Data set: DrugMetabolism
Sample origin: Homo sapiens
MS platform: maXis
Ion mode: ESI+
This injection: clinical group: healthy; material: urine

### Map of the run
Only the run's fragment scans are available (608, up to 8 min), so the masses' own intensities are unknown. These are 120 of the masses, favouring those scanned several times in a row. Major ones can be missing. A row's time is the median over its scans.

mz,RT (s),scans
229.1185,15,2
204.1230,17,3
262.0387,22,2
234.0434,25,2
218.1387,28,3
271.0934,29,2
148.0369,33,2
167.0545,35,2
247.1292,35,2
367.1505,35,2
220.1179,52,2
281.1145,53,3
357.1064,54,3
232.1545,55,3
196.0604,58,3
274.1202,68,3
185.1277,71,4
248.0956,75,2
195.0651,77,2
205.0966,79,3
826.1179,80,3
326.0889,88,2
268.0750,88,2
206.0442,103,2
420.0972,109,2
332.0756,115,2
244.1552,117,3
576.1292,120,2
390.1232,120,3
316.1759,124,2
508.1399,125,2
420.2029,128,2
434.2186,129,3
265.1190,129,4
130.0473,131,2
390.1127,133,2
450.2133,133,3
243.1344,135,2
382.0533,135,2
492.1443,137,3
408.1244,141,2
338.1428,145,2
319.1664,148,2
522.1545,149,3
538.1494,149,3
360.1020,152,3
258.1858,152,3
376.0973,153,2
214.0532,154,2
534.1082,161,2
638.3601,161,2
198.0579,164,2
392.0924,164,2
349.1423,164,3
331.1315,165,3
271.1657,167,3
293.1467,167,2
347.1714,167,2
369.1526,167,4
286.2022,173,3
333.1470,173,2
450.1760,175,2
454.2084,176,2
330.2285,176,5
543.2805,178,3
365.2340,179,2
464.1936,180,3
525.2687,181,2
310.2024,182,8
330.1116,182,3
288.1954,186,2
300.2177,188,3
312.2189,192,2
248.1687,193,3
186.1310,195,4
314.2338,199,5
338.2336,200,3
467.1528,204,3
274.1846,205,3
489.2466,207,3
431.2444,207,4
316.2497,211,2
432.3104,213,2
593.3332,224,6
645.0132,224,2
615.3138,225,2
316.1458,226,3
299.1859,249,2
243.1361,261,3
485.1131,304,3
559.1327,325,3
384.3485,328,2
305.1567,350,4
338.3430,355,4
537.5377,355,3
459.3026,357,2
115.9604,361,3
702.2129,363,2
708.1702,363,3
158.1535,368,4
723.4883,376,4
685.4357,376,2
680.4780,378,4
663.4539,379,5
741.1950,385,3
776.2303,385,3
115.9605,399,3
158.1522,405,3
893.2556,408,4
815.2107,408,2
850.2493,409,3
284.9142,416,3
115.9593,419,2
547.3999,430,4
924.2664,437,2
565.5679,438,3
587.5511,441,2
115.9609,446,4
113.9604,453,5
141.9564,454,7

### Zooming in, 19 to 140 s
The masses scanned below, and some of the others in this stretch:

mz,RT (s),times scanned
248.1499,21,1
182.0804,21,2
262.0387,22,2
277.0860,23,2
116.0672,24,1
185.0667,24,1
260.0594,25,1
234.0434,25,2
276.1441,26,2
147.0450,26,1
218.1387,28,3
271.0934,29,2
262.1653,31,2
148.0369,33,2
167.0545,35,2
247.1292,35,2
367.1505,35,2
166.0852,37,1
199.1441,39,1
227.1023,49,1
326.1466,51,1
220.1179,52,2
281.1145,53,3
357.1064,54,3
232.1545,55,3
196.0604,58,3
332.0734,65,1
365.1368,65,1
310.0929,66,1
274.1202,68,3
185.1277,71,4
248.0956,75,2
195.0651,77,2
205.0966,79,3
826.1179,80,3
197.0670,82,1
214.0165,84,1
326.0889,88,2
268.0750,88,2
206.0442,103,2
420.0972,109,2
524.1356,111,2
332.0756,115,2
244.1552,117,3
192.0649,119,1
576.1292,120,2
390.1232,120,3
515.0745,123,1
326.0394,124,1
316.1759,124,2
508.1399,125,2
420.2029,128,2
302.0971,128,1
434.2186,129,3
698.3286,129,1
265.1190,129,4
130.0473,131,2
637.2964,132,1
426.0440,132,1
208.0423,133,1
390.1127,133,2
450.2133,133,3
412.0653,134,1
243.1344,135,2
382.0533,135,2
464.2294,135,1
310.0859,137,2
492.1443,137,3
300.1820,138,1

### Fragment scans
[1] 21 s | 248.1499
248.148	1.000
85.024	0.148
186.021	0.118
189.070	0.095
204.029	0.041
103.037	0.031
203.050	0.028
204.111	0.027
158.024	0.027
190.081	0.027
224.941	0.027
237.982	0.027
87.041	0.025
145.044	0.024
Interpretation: Tentative composition C11H22NO5+.

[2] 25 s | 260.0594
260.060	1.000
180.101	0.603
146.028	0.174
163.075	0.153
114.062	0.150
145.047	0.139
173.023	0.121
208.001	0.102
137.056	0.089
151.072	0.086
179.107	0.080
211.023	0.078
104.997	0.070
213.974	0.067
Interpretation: Ion C10H14NO5S+, likely [M+H]+ of C10H13NO5S; structure open. A better scan would help confirm this. Estimated probability 0.92.
Peak assignments: 146.028 C5H8NO2S+ | 163.075 C10H11O2+ | 180.101 C10H14NO2+ | 260.060 C10H14NO5S+ precursor
Possible structures for C10H13NO5S [M+H]+ (probability): CC1NCCc2cc(OS(=O)(=O)O)c(O)cc21 (in silico) 0.08 | CC1NCCc2cc(O)c(OS(=O)(=O)O)cc21 (in silico) 0.06 | other 0.86

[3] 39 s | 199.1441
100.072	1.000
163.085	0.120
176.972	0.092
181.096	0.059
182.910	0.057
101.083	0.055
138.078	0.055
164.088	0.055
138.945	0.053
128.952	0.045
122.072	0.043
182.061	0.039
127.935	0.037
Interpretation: Tentative composition C10H19N2O2+. This ion alone may not settle the call. Some main peaks are unassigned, so the spectrum may be mixed.

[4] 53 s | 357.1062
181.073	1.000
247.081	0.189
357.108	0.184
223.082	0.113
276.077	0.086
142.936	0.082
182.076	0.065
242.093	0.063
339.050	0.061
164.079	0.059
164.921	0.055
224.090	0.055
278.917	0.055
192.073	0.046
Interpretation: Ranked ion formulas (unconfirmed): C18H17N2O6+, score 0.43; C10H21N4O8S+, score 0.10. Losses from the precursor: C6H8O6 to 181.073.

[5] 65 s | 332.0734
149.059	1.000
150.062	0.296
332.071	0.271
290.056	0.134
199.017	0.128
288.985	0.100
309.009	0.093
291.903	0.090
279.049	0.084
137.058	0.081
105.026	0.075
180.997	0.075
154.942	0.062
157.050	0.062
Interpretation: Tentative composition C14H15NNaO7+. This ion alone may not settle the call. Estimated probability 0.73.
Peak assignments: 149.059 C9H9O2+ | 157.050 C7H9O4+ | 332.071 C14H15NNaO7+ precursor

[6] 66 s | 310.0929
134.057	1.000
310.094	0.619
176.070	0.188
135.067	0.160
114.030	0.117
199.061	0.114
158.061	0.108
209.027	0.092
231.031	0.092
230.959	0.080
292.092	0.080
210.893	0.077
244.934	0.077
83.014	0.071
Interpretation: Tentative composition C14H16NO7+. A better scan would help confirm this. Estimated probability 0.85.
Peak assignments: 83.014 C4H3O2+ | 158.061 C10H8NO+ | 176.070 C10H10NO2+ | 310.094 C14H16NO7+ precursor

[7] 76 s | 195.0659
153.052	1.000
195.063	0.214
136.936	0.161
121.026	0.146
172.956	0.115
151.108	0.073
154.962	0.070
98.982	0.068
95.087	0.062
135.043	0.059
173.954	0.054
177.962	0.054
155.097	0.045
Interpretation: Tentative composition C10H11O4+. A better scan would help confirm this. Some main peaks are unassigned, so the spectrum may be mixed.

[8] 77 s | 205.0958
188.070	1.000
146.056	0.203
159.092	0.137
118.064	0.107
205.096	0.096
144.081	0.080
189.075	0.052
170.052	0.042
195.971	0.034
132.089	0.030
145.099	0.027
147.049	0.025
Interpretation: C11H12N2O2, seen as [M+H]+. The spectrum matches Tryptophan, NC(Cc1c[nH]c2ccccc12)C(=O)O (MSI level 2). The isomer O=C(O)CNCc1c[nH]c2ccccc12 fits about as well.
Peak assignments: 118.064 C8H8N+ | 144.081 C10H10N+ | 159.092 C10H11N2+ | 188.070 C11H10NO2+ | 205.096 C11H13N2O2+ precursor

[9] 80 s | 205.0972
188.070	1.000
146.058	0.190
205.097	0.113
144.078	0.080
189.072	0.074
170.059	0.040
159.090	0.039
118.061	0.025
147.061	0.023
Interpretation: Tryptophan, C11H12N2O2, [M+H]+, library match (level 2). SMILES O=C(O)C(N)Cc1c[nH]c2ccccc12 Ambiguous: O=C(O)CNCc1c[nH]c2ccccc12 fits too.
Peak assignments: 146.058 C9H8NO+ | 159.090 C10H11N2+ | 170.059 C11H8NO+ | 188.070 C11H10NO2+ | 205.097 C11H13N2O2+ precursor

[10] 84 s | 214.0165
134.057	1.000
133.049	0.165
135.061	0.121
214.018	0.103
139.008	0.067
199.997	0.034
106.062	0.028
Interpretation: Ion formula C8H8NO4S+; adduct and structure open. A better scan would help confirm this. Some main peaks are unassigned, so the spectrum may be mixed.

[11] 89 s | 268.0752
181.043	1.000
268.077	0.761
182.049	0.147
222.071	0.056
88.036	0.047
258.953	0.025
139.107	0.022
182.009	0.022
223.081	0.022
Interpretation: Likely COc1ccc2nc(SCC(N)C(=O)O)[nH]c2c1 (C11H13N3O3S, [M+H]+). Estimated probability 0.71.
Peak assignments: 181.043 C8H9N2OS+ from *Sc1nc2ccc(OC)cc2[nH]1 | 268.077 C11H14N3O3S+ precursor
Possible structures for C11H13N3O3S [M+H]+ (probability): COc1ccc2nc(SCC(N)C(=O)O)[nH]c2c1 0.71 | other 0.29

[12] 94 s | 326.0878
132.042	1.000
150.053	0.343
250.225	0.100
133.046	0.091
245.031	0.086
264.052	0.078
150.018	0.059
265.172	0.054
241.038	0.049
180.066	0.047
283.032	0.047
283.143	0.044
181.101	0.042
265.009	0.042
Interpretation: Tentative composition C14H16NO8+. Estimated probability 0.64.
Peak assignments: 150.018 C7H4NO3+ | 150.053 C8H8NO2+ | 180.066 C9H10NO3+ | 264.052 C12H10NO6+

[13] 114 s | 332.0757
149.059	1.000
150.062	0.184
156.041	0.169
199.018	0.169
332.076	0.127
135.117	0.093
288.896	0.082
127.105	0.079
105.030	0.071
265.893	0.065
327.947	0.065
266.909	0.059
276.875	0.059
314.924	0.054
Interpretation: Losses from the precursor: C6H8O6 to 156.041.

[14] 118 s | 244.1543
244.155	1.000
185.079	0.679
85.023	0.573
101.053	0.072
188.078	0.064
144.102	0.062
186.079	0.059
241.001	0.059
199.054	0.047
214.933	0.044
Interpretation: Ion formula C12H22NO4+; adduct and structure open. Estimated probability 1.00. Class: Fatty Acyls.
Peak assignments: 144.102 C7H14NO2+ | 185.079 C9H13O4+ | 244.155 C12H22NO4+ precursor

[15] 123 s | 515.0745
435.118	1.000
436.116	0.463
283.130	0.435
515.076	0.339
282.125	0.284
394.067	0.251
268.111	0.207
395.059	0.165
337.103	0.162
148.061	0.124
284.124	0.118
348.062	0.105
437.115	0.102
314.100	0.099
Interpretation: Losses from the precursor: SO3 to 435.118.

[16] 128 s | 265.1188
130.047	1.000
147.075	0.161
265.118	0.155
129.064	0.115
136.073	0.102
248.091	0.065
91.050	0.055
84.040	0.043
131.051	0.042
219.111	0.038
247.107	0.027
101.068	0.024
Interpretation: Neutral formula C13H16N2O4 ([M+H]+); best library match Phenylacetylglutamine, SMILES NC(=O)CCC(NC(=O)Cc1ccccc1)C(=O)O.
Peak assignments: 91.050 C2H7N2O2+ | 129.064 C5H9N2O2+ | 147.075 C5H11N2O3+ from *NC(CCC(N)=O)C(=O)O | 247.107 C13H15N2O3+ | 248.091 C13H14NO4+ | 265.118 C13H17N2O4+ precursor

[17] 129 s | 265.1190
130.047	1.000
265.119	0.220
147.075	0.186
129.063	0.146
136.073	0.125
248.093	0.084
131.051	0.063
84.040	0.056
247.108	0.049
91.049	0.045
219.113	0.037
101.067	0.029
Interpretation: Putatively Phenylacetylglutamine (C13H16N2O4, [M+H]+): O=C(Cc1ccccc1)NC(CCC(N)=O)C(=O)O No standard was run, so an isomer is possible.
Peak assignments: 91.049 C2H7N2O2+ | 147.075 C5H11N2O3+ from *NC(CCC(N)=O)C(=O)O | 219.113 C12H15N2O2+ | 247.108 C13H15N2O3+ | 248.093 C13H14NO4+ | 265.119 C13H17N2O4+ precursor

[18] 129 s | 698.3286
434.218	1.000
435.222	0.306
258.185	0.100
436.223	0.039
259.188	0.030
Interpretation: Ranked ion formulas (unconfirmed): C34H53NO12P+, score 0.30.

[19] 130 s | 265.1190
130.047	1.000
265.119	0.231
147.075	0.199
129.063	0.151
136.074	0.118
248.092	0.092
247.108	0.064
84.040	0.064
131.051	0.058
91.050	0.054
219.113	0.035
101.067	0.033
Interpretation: C13H16N2O4, seen as [M+H]+. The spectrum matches Phenylacetylglutamine, NC(=O)CCC(NC(=O)Cc1ccccc1)C(=O)O (MSI level 2). No standard was run, so an isomer is possible.
Peak assignments: 91.050 C2H7N2O2+ | 136.074 C8H10NO+ from *NC(=O)Cc1ccccc1 | 147.075 C5H11N2O3+ from *NC(CCC(N)=O)C(=O)O | 219.113 C12H15N2O2+ | 247.108 C13H15N2O3+ | 248.092 C13H14NO4+ | 265.119 C13H17N2O4+ precursor

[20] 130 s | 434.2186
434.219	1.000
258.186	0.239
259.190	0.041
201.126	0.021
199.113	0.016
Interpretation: [M+H]+ of C23H31NO7; a weak lead is dextrorphan O-glucuronide, CN1CCC23CCCCC2C1Cc1ccc(OC2OC(C(=O)O)C(O)C(O)C2O)cc13 or something close to it. Estimated probability 0.68.
Peak assignments: 199.113 C14H15O+ | 201.126 C14H17O+ | 258.186 C17H24NO+ | 434.219 C23H32NO7+ precursor

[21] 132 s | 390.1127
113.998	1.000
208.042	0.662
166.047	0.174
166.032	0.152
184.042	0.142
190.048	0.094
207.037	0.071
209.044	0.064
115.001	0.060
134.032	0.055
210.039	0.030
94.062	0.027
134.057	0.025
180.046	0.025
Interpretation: Ion formula C18H20N3O5S+; adduct and structure open. Estimated probability 1.00.
Peak assignments: 166.032 C8H8NOS+ | 166.047 C3H8N3O5+ | 184.042 C8H10NO2S+ | 190.048 C10H8NO3+ | 208.042 C10H10NO2S+

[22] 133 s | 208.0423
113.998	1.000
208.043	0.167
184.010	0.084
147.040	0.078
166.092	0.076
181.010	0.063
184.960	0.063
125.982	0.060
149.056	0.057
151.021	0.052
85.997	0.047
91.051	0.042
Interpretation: Tentative composition C10H10NO2S+. Possibly formed in the source. Some main peaks are unassigned, so the spectrum may be mixed.

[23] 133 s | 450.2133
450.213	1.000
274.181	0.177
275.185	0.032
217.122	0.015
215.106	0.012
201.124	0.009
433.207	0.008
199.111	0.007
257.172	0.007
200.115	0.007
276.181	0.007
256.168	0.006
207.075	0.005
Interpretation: Ion C23H32NO8+, likely [M+H]+ of C23H31NO8; structure open. Estimated probability 0.83.
Peak assignments: 199.111 C14H15O+ | 201.124 C14H17O+ | 215.106 C14H15O2+ | 217.122 C14H17O2+ | 257.172 C14H25O4+ | 274.181 C17H24NO2+ | 450.213 C23H32NO8+ precursor
Possible structures for C23H31NO8 [M+H]+ (probability): C[N+]1([O-])CCC23CCCCC2C1Cc1ccc(OC2OC(C(=O)O)C(O)C(O)C2O)cc13 (in silico) 0.11 | CN1CCC23CCCCC2C1C(O)c1ccc(OC2OC(C(=O)O)C(O)C(O)C2O)cc13 0.11 | other 0.78

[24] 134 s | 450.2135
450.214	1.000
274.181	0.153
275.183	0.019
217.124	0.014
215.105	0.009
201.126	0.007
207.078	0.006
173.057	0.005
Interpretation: Ion C23H32NO8+, likely [M+H]+ of C23H31NO8; structure open. Estimated probability 0.82.
Peak assignments: 201.126 C14H17O+ | 215.105 C14H15O2+ | 217.124 C14H17O2+ | 274.181 C17H24NO2+ | 450.214 C23H32NO8+ precursor
Possible structures for C23H31NO8 [M+H]+ (probability): C[N+]1([O-])CCC23CCCCC2C1Cc1ccc(OC2OC(C(=O)O)C(O)C(O)C2O)cc13 (in silico) 0.11 | CN1CCC23CCCCC2C1C(O)c1ccc(OC2OC(C(=O)O)C(O)C(O)C2O)cc13 0.11 | other 0.78

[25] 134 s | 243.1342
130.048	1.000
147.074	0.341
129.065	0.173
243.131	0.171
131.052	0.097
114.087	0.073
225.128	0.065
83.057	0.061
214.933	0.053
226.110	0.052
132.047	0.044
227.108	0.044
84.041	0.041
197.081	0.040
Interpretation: Ion C11H19N2O4+, likely [M+H]+ of C11H18N2O4; structure open. Estimated probability 0.95. Class: Carboxylic acids and derivatives.
Peak assignments: 129.065 C5H9N2O2+ | 130.048 C5H8NO3+ | 197.081 C10H13O4+ | 243.131 C11H19N2O4+ precursor

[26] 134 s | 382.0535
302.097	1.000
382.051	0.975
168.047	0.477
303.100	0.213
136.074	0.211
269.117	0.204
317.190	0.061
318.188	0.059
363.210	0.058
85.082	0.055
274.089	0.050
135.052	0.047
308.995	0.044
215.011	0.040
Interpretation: Ion C15H16N3O5S2+, likely [M+H]+ of C15H15N3O5S2; structure open. Estimated probability 0.78.
Peak assignments: 136.074 C8H10NO+ | 168.047 C8H10NOS+ | 302.097 C15H16N3O2S+ | 382.051 C15H16N3O5S2+ precursor
Possible structures for C15H15N3O5S2 [M+H]+ (probability): COc1ccnc(CSc2nc3c(OS(=O)(=O)O)cccc3[nH]2)c1C (in silico) 0.15 | COc1ccnc(CSc2nc3ccc(OS(=O)(=O)O)cc3[nH]2)c1C (in silico) 0.04 | other 0.81

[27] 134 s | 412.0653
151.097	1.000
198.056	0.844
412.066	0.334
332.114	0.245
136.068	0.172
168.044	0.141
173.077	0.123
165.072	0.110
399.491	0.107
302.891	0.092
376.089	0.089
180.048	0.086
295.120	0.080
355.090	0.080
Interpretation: Tentative composition C16H18N3O6S2+. A better scan would help confirm this.

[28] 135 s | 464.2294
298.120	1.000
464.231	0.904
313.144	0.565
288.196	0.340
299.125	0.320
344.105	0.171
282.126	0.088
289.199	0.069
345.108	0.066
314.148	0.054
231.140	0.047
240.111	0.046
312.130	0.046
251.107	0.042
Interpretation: Losses from the precursor: C6H8O6 to 288.196.

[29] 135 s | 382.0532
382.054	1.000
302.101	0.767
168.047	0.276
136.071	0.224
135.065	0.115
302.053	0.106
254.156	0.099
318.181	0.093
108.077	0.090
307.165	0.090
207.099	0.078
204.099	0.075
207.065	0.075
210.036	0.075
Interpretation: Tentative composition C15H16N3O5S2+.

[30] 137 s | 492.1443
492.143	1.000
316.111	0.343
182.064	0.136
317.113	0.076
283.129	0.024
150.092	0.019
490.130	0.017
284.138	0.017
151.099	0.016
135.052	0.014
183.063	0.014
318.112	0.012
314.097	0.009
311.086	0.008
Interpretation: Tentative composition C22H26N3O8S+. Estimated probability 0.70.
Peak assignments: 150.092 C9H12NO+ | 284.138 C16H18N3O2+ | 316.111 C16H18N3O2S+ | 492.143 C22H26N3O8S+ precursor
Possible structures for C22H25N3O8S [M+H]+ (probability): COc1c(C)cnc(CSc2nc3ccc(OC4OC(C(=O)O)C(O)C(O)C4O)cc3[nH]2)c1C (in silico) 0.17 | other 0.83

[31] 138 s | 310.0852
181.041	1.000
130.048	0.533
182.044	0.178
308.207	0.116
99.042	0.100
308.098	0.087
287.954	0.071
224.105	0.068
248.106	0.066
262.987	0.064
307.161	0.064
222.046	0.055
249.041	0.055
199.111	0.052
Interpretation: Ranked ion formulas (unconfirmed): C13H16N3O4S+, score 0.48. Losses from the precursor: C5H7NO3 to 181.041.

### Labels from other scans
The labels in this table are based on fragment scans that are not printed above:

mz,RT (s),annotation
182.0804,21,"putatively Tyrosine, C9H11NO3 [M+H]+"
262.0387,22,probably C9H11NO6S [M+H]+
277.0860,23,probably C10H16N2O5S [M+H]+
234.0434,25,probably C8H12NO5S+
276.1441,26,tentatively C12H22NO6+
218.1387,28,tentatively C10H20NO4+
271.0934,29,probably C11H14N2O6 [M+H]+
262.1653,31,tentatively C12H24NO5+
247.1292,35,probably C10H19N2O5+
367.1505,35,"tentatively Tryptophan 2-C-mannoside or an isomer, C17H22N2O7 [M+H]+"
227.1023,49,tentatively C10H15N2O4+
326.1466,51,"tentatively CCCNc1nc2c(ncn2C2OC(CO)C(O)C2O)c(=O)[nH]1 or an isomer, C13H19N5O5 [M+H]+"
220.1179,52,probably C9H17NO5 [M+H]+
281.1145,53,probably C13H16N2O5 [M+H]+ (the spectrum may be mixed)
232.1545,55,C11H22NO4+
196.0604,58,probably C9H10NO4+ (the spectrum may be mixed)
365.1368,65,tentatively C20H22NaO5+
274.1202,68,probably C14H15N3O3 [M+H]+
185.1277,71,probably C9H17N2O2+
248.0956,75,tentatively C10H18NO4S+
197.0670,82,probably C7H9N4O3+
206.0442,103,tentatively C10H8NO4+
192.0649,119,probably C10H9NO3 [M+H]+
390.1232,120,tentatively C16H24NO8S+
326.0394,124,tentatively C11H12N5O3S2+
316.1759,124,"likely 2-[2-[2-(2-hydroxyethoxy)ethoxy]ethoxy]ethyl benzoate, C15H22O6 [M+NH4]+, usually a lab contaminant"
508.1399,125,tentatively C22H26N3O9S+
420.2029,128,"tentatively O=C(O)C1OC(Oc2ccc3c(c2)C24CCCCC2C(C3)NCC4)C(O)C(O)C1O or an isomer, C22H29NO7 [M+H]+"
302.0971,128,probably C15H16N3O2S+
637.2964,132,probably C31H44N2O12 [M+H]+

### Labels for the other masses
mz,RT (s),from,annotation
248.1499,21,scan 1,tentatively C11H22NO5+
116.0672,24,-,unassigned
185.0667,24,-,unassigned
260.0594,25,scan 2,probably C10H13NO5S [M+H]+
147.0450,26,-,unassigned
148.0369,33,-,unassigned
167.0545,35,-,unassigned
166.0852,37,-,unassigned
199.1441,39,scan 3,tentatively C10H19N2O2+ (the spectrum may be mixed)
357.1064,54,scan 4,unassigned
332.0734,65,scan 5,tentatively C14H15NNaO7+
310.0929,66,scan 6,tentatively C14H16NO7+
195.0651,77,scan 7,tentatively C10H11O4+ (the spectrum may be mixed)
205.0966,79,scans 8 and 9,"putatively Tryptophan or an isomer, C11H12N2O2 [M+H]+"
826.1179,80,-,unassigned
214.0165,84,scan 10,probably C8H8NO4S+ (the spectrum may be mixed)
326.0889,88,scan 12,tentatively C14H16NO8+
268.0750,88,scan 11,"likely COc1ccc2nc(SCC(N)C(=O)O)[nH]c2c1, C11H13N3O3S [M+H]+"
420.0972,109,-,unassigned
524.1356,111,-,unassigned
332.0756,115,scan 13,unassigned
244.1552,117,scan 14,C12H22NO4+
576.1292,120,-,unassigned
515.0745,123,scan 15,unassigned
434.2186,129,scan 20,"tentatively dextrorphan O-glucuronide or an isomer, C23H31NO7 [M+H]+"
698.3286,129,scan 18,unassigned
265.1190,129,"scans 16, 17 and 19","putatively Phenylacetylglutamine, C13H16N2O4 [M+H]+"
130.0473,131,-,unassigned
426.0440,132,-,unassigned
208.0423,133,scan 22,tentatively C10H10NO2S+ (the spectrum may be mixed)
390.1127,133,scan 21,C18H20N3O5S+
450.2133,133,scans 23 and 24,probably C23H31NO8 [M+H]+
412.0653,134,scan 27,tentatively C16H18N3O6S2+
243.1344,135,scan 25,probably C11H18N2O4 [M+H]+
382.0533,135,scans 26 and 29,probably C15H15N3O5S2 [M+H]+
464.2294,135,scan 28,unassigned
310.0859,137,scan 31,unassigned
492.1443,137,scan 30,tentatively C22H26N3O8S+
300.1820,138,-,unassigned